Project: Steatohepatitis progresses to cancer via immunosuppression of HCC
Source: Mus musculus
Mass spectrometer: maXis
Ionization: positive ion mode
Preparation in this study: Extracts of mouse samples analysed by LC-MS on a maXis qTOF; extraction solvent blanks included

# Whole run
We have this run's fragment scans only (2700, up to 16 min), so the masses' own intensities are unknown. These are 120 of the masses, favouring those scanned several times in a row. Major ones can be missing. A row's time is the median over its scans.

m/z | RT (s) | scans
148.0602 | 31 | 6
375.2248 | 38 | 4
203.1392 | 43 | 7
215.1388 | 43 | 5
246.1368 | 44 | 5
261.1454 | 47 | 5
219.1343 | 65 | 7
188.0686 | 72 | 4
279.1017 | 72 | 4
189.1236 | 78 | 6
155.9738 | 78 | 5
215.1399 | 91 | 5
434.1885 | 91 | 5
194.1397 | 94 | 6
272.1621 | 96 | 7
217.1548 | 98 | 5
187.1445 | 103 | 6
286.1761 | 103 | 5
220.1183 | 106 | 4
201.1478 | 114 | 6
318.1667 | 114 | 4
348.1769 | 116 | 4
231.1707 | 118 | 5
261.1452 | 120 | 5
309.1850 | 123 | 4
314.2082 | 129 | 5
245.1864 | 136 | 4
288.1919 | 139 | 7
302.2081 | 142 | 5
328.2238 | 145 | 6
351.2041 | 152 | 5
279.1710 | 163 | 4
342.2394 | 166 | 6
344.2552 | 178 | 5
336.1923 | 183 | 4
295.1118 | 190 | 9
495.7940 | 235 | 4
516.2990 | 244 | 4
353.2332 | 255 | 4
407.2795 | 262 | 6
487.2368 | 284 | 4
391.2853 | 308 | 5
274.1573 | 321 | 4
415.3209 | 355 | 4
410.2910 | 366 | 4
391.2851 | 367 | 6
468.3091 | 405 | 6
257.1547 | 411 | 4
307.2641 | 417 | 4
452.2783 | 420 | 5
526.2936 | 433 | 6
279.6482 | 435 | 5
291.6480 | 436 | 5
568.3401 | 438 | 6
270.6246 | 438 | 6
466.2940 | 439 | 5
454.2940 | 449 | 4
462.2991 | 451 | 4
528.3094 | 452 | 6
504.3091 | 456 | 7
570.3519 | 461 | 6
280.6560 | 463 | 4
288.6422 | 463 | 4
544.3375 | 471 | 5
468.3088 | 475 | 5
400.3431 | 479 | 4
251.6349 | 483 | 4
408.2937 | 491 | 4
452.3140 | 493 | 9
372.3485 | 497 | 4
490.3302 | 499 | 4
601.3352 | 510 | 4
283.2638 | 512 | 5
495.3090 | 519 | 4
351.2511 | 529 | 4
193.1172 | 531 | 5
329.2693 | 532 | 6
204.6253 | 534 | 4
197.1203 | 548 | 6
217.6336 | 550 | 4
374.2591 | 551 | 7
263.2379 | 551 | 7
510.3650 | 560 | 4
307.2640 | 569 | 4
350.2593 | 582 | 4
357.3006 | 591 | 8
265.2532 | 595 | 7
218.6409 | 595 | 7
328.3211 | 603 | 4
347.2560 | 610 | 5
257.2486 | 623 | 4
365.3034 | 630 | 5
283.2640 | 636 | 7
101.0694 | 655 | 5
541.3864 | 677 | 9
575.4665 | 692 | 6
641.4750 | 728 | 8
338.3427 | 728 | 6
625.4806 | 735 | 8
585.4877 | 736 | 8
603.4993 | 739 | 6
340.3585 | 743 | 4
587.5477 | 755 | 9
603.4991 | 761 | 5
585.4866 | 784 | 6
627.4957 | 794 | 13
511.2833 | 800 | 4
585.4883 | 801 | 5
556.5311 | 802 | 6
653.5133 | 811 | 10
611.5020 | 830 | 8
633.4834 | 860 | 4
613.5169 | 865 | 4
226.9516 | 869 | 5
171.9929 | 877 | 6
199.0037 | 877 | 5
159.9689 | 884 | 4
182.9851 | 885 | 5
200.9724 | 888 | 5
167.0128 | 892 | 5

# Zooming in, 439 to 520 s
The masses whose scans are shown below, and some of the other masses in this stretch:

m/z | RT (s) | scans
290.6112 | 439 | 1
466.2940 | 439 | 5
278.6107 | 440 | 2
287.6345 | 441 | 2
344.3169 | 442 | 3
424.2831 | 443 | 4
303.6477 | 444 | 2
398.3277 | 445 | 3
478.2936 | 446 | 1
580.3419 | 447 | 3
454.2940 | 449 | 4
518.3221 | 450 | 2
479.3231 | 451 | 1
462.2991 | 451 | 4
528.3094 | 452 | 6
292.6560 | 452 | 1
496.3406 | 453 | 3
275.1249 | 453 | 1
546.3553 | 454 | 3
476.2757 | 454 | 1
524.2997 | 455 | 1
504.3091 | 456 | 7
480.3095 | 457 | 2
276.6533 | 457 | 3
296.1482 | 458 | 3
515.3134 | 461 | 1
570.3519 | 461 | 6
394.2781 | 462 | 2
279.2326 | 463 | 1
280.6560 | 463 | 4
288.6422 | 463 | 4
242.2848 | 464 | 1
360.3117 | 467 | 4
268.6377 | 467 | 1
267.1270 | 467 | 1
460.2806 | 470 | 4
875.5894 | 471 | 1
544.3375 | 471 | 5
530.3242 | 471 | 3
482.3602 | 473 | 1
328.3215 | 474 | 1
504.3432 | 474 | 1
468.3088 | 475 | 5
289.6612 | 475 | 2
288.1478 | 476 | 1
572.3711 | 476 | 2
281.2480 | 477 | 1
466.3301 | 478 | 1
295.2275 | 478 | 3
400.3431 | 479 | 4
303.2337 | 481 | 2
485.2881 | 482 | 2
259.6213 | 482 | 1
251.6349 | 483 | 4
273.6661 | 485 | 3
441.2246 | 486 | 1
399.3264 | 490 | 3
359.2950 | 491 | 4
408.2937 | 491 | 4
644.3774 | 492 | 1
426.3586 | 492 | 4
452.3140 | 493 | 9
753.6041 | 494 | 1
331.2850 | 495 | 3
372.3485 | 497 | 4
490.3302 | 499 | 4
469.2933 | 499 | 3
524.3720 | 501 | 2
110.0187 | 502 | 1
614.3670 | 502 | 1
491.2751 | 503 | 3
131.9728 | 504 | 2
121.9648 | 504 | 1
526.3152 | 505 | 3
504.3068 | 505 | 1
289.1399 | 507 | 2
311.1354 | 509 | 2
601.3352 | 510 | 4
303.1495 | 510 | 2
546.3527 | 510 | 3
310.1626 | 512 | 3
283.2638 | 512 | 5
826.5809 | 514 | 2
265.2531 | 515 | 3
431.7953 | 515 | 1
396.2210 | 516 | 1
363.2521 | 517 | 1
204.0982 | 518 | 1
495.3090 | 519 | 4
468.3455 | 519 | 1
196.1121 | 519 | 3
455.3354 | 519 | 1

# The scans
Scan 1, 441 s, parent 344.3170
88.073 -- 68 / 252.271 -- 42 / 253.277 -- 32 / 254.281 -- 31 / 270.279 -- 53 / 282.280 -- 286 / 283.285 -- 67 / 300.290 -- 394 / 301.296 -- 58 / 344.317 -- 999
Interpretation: Ion formula C20H42NO3+; adduct and structure open. A better scan would help confirm this.

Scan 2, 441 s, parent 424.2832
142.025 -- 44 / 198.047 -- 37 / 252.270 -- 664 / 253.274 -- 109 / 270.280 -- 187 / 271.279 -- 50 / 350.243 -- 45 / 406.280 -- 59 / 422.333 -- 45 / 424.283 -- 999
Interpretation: Tentative composition C20H43NO6P+. A better scan would help confirm this.

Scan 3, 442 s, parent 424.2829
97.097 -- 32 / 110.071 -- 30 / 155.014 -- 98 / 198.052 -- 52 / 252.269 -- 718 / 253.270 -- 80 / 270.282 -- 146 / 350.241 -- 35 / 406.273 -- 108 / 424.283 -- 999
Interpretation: Tentative composition C20H43NO6P+. A better scan would help confirm this.

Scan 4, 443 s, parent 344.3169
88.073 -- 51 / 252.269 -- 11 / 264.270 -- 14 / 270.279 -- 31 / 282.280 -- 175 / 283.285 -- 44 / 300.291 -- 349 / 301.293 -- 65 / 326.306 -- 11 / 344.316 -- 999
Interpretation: Ion formula C20H42NO3+; adduct and structure open. A better scan would help confirm this.

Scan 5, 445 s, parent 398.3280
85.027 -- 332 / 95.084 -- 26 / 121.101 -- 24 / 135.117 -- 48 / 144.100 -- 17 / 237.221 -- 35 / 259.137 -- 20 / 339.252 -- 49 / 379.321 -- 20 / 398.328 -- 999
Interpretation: Precursor loses C3H9N to 339.252. Fragments with one fitting formula: 135.117 C10H15+, 121.101 C9H13+. No formula scored well. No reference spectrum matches.

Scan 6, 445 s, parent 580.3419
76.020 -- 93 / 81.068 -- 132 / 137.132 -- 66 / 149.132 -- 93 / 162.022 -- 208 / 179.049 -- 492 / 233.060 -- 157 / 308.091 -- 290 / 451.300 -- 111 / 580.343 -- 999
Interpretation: Fragments with one fitting formula: 149.132 C11H17+, 137.132 C10H17+. No formula scored well. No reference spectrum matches.

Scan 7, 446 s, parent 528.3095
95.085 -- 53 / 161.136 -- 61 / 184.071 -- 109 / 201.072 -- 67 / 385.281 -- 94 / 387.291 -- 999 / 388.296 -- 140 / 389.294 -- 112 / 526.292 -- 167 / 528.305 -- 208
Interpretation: Ion formula C27H47NO7P+; adduct and structure open.

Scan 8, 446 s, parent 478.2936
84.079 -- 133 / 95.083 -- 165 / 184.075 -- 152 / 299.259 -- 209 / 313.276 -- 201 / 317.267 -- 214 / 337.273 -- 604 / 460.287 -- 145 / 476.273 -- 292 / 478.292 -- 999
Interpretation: Tentative composition C23H45NO7P+.

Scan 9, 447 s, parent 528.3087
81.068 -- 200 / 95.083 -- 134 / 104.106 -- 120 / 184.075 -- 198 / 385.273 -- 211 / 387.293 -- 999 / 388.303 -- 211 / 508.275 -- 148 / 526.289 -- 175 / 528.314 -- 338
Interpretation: Tentative composition C27H47NO7P+.

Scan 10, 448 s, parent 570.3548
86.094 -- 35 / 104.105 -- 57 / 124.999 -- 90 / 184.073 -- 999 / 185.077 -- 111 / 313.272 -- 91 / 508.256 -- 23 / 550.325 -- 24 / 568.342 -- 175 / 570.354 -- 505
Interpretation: Ion C30H53NO7P+, likely [M+H]+ of C30H52NO7P; structure open. Estimated probability 0.92.
Annotated peaks: 124.999 C2H6O4P+; 184.073 C5H15NO4P+; 313.272 C19H37O3+; 570.354 C30H53NO7P+ (precursor)

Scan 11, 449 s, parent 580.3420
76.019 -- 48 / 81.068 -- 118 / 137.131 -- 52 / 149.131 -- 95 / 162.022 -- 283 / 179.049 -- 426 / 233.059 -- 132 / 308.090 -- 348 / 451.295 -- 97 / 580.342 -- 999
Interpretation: [M+H]+ of C30H49N3O6S; a weak lead is CC(C)=CCCC(C)=CCCC(C)=CCCC(C)=CCSCC(NC(=O)CCC(N)C(=O)O)C(=O)NCC(=O)O or something close to it. Estimated probability 0.63. Class: Carboxylic acids and derivatives.
Annotated peaks: 137.131 C10H17+; 149.131 C11H17+; 162.022 C5H8NO3S+; 179.049 C13H7O+; 451.295 C28H39N2O3+; 580.342 C30H50N3O6S+ (precursor)

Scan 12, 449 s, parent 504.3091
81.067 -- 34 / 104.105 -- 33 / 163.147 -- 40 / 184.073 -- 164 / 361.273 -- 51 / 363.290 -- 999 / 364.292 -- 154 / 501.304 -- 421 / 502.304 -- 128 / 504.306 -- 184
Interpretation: Ion formula C25H47NO7P+; adduct and structure open.

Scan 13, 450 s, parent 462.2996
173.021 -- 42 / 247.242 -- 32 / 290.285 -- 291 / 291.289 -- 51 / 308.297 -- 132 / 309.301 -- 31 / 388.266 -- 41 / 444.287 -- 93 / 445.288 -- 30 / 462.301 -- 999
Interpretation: Precursor loses H2O to 444.287. No formula scored well. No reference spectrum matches.

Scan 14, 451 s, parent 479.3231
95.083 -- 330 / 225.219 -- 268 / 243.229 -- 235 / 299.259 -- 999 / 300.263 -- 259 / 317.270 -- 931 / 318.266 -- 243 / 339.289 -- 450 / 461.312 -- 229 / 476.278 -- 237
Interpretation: Precursor loses H2O to 461.312, C6H12O6 to 299.259. Tentative formulas, best first: C25H43N4O5+ 0.23. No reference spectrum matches.

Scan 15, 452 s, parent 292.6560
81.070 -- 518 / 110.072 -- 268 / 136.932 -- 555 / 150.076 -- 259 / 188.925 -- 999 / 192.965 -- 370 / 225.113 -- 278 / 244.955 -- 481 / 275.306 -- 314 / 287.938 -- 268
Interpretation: Fragments with one fitting formula: 81.070 C6H9+. No formula scored well. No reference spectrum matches.

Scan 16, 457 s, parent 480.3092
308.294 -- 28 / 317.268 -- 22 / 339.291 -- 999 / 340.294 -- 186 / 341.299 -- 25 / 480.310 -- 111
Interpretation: Ion formula C23H47NO7P+; adduct and structure open. A better scan would help confirm this.

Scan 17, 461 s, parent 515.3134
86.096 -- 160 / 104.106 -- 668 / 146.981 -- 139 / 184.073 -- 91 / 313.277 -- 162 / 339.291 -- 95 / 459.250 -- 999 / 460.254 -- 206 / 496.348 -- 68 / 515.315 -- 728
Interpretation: Precursor loses C4H8 to 459.250. Fragments with one fitting formula: 104.106 C5H14NO+. No formula scored well. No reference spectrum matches.

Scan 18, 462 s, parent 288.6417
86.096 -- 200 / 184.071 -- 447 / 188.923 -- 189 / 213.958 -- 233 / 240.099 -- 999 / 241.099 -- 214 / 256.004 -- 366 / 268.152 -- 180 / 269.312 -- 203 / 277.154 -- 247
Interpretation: Fragments with one fitting formula: 86.096 C5H12N+. No formula scored well. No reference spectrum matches.

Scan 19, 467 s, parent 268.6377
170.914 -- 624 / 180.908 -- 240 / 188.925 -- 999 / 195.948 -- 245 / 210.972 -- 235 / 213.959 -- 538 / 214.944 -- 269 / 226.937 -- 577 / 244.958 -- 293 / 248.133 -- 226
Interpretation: Likely inorganic or metal-containing ion. Estimated probability 0.65.

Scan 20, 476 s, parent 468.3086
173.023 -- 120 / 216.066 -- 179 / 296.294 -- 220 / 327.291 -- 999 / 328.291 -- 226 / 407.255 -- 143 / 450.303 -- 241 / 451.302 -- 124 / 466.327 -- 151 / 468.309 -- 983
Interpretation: Ion formula C22H47NO7P+; adduct and structure open.

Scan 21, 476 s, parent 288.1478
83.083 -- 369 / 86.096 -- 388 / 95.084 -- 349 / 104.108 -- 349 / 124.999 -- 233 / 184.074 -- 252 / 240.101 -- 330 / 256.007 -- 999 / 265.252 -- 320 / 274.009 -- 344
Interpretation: Fragments with one fitting formula: 86.096 C5H12N+. No formula scored well. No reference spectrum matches.

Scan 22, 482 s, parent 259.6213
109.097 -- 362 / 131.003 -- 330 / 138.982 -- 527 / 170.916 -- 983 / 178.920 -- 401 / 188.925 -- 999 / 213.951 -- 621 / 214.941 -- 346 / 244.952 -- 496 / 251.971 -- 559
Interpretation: No formula scored well. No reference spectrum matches.

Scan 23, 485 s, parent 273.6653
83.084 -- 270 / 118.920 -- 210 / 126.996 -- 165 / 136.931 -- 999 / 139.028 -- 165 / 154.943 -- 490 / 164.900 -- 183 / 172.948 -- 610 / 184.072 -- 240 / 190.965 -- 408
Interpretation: Likely inorganic or metal-containing ion. A better scan would help confirm this. Estimated probability 0.57.

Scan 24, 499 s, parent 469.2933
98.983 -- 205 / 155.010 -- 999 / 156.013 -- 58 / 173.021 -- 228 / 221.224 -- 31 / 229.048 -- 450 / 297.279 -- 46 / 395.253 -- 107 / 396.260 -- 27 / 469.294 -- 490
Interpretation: Lipid LPG O-16:1 (C22H45O8P, [M+H]+); chains and positions are not fixed. Estimated probability 0.93.
Annotated peaks: 98.983 H4O4P+; 155.010 C3H8O5P+; 173.021 C3H10O6P+; 297.279 C19H37O2+ (loss of C3H9O6P); 395.253 C19H40O6P+ (loss of C3H6O2); 469.294 C22H46O8P+ (precursor)

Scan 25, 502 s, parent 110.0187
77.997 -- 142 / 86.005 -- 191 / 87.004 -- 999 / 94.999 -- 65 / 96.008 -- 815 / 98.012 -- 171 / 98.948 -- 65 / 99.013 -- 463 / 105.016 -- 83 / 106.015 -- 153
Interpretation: Likely inorganic or metal-containing ion. Estimated probability 0.81.

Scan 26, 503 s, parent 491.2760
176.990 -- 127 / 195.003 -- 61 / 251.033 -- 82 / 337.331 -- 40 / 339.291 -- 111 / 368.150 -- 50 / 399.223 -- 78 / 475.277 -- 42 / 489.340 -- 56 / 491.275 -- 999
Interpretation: Elutes with scan 24, and the two masses fit one molecule, C22H45O8P, as [M+H]+ there and [M+Na]+ here. The ion is then C22H45NaO8P+.

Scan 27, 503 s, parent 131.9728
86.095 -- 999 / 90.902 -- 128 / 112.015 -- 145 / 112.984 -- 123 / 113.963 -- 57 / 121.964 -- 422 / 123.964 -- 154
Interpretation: Likely inorganic or metal-containing ion. Estimated probability 0.80.

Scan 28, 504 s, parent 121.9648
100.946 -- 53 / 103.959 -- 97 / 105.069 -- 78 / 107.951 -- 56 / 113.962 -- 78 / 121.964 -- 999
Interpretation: Likely inorganic or metal-containing ion. Estimated probability 0.65.

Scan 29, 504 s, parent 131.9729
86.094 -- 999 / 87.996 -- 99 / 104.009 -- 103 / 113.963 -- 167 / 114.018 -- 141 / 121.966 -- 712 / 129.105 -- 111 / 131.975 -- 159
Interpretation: Likely inorganic or metal-containing ion. A better scan would help confirm this. Estimated probability 0.78.

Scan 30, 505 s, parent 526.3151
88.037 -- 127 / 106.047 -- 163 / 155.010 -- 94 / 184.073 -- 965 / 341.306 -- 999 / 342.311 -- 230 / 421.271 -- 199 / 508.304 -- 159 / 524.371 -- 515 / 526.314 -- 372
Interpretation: Ion formula C24H49NO9P+; adduct and structure open. A better scan would help confirm this.

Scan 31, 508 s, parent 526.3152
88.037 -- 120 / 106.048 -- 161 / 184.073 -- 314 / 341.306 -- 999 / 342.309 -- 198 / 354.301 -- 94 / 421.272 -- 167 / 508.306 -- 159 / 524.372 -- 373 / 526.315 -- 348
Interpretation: Ion formula C24H49NO9P+; adduct and structure open. A better scan would help confirm this.

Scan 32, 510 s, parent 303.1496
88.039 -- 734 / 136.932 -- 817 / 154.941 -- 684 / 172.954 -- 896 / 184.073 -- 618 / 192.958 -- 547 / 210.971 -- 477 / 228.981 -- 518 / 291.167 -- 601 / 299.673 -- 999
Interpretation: Fragments with one fitting formula: 88.039 C3H6NO2+. No formula scored well. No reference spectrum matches.

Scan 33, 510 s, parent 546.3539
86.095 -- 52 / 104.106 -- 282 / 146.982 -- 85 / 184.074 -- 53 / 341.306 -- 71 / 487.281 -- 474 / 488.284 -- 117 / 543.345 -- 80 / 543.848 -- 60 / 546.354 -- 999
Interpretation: Ion formula C26H54NNaO7P+; adduct and structure open. A better scan would help confirm this.

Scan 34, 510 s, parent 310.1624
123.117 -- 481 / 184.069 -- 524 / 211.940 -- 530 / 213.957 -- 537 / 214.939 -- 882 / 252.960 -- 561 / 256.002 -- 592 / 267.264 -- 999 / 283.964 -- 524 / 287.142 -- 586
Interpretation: No formula scored well. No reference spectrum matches.

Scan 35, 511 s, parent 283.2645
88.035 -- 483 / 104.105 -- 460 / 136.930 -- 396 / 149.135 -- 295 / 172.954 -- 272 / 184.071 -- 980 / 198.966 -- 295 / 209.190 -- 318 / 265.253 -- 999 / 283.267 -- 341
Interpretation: Precursor loses H2O to 265.253. No formula scored well. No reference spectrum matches.

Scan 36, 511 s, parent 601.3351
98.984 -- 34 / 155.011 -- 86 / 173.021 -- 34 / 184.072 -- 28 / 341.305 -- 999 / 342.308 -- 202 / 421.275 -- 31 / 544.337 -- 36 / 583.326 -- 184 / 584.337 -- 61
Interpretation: Tentatively the lipid LPI 18:0 (C27H53O12P, [M+H]+). A better scan would help confirm this. Estimated probability 0.69.
Annotated peaks: 341.305 C21H41O3+

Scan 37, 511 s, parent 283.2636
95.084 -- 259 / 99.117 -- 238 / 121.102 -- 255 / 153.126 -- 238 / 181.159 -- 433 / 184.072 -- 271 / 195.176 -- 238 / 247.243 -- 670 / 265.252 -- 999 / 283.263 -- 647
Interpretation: Ion formula C18H35O2+; adduct and structure open.

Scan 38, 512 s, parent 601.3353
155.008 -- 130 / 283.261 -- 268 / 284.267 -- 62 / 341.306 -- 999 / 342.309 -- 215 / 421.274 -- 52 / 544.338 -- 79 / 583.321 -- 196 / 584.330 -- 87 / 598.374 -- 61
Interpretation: Tentative composition C27H54O12P+. A better scan would help confirm this.

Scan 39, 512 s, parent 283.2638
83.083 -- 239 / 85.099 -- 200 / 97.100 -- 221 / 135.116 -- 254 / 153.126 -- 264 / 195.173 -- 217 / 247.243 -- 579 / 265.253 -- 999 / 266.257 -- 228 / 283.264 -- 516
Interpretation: Ion formula C18H35O2+; adduct and structure open.

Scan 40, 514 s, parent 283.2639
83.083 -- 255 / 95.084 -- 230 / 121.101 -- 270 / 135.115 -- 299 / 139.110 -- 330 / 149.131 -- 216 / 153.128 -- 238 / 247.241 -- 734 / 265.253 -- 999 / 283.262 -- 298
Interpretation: Ion formula C18H35O2+; adduct and structure open. A better scan would help confirm this.

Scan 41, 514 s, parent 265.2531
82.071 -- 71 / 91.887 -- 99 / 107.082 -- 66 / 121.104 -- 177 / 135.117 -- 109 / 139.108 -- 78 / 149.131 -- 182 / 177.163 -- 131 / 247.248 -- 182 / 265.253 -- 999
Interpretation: Tentative composition C18H33O+.

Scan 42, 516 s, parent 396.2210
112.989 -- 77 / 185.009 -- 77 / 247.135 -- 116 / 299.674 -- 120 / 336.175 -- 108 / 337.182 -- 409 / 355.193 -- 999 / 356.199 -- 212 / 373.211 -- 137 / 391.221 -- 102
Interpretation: Tentative formulas, best first: C21H34NO4S+ 0.32. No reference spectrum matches.

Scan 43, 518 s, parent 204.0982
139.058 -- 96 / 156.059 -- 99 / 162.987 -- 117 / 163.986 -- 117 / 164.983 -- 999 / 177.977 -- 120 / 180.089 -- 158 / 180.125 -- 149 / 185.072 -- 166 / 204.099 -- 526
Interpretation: No formula scored well. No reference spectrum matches.

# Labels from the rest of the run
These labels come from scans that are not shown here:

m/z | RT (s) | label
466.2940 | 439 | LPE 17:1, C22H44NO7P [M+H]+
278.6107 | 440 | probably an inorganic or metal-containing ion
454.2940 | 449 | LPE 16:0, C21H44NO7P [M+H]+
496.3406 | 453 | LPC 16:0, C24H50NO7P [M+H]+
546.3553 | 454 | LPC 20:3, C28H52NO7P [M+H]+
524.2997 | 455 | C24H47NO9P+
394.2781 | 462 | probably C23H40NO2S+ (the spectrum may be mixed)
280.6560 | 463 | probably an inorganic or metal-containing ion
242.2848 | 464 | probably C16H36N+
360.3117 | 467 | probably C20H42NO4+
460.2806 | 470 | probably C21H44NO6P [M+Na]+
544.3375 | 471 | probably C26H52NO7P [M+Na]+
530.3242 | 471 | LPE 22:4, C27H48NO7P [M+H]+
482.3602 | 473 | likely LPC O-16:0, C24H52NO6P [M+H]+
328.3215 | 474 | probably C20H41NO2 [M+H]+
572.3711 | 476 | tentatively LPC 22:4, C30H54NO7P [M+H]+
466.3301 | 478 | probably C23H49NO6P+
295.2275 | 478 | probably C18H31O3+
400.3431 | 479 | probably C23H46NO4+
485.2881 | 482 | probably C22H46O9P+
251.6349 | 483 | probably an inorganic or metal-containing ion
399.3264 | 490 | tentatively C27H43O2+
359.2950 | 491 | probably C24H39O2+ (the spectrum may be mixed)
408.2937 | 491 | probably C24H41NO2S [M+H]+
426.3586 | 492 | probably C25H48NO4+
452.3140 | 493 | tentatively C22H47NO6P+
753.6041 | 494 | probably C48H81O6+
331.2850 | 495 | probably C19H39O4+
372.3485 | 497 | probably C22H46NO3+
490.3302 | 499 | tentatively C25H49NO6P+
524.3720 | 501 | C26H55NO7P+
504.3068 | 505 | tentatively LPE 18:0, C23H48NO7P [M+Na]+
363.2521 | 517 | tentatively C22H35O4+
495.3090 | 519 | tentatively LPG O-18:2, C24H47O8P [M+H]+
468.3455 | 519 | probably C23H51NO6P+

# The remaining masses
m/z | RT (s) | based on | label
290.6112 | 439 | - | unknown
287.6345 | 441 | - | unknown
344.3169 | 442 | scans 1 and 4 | probably C20H42NO3+
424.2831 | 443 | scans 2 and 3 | tentatively C20H43NO6P+
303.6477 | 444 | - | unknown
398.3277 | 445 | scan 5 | unknown
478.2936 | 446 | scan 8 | tentatively C23H45NO7P+
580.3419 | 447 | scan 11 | tentatively CC(C)=CCCC(C)=CCCC(C)=CCCC(C)=CCSCC(NC(=O)CCC(N)C(=O)O)C(=O)NCC(=O)O or an isomer, C30H49N3O6S [M+H]+
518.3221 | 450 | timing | probably [M+Na]+ of the molecule that gives 496.3406 (LPC 16:0)
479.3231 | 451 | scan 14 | unknown
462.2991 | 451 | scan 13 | unknown
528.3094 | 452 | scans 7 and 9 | probably C27H47NO7P+
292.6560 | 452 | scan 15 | unknown
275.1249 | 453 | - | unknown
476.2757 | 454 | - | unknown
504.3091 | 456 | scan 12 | probably C25H47NO7P+
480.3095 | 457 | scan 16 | probably C23H47NO7P+
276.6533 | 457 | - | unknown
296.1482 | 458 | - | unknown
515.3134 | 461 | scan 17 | unknown
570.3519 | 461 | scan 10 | probably C30H52NO7P [M+H]+
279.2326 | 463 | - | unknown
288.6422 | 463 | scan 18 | unknown
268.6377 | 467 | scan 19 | probably an inorganic or metal-containing ion
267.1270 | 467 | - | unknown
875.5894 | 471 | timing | probably [2M+H]+ of the molecule that gives 460.2806 (C21H44NO6P)
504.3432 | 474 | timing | probably [M+Na]+ of the molecule that gives 482.3602 (likely LPC O-16:0)
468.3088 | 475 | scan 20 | probably C22H47NO7P+
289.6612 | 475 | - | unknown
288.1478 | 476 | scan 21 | unknown
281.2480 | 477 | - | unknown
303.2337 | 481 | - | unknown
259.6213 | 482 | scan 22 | unknown
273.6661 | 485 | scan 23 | probably an inorganic or metal-containing ion
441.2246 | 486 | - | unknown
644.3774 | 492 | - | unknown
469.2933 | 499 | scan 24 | LPG O-16:1, C22H45O8P [M+H]+
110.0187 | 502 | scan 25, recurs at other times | probably an inorganic or metal-containing ion (perhaps background, or a peak's tail)
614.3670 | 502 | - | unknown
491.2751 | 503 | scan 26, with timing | probably [M+Na]+ of the molecule that gives 469.2933 (LPG O-16:1)
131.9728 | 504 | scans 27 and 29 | probably an inorganic or metal-containing ion
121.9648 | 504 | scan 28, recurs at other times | probably an inorganic or metal-containing ion (perhaps background, or a peak's tail)
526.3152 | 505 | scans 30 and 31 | probably C24H49NO9P+
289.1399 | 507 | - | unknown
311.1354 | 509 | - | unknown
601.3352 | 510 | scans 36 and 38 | tentatively LPI 18:0, C27H53O12P [M+H]+
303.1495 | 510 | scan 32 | unknown
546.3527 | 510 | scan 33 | probably C26H54NNaO7P+
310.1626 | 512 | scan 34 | unknown
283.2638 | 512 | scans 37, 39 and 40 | probably C18H35O2+
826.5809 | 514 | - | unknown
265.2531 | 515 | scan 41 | tentatively C18H33O+
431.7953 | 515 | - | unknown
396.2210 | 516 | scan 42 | unknown
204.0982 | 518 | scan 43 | unknown
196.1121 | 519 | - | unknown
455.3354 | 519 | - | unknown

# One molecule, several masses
- At 453 s, 2 masses probably come from one molecule, LPC 16:0 (C24H50NO7P): 496.3406 [M+H]+ and 518.3221 [M+Na]+.
- At 470 s, 2 masses probably come from one molecule, C21H44NO6P: 460.2806 [M+Na]+ and 875.5894 [2M+H]+.
- At 473 s, 2 masses probably come from one molecule, likely LPC O-16:0 (C24H52NO6P): 482.3602 [M+H]+ and 504.3432 [M+Na]+.
- At 499 s, 2 masses probably come from one molecule, LPG O-16:1 (C22H45O8P): 469.2933 [M+H]+ and 491.2751 [M+Na]+.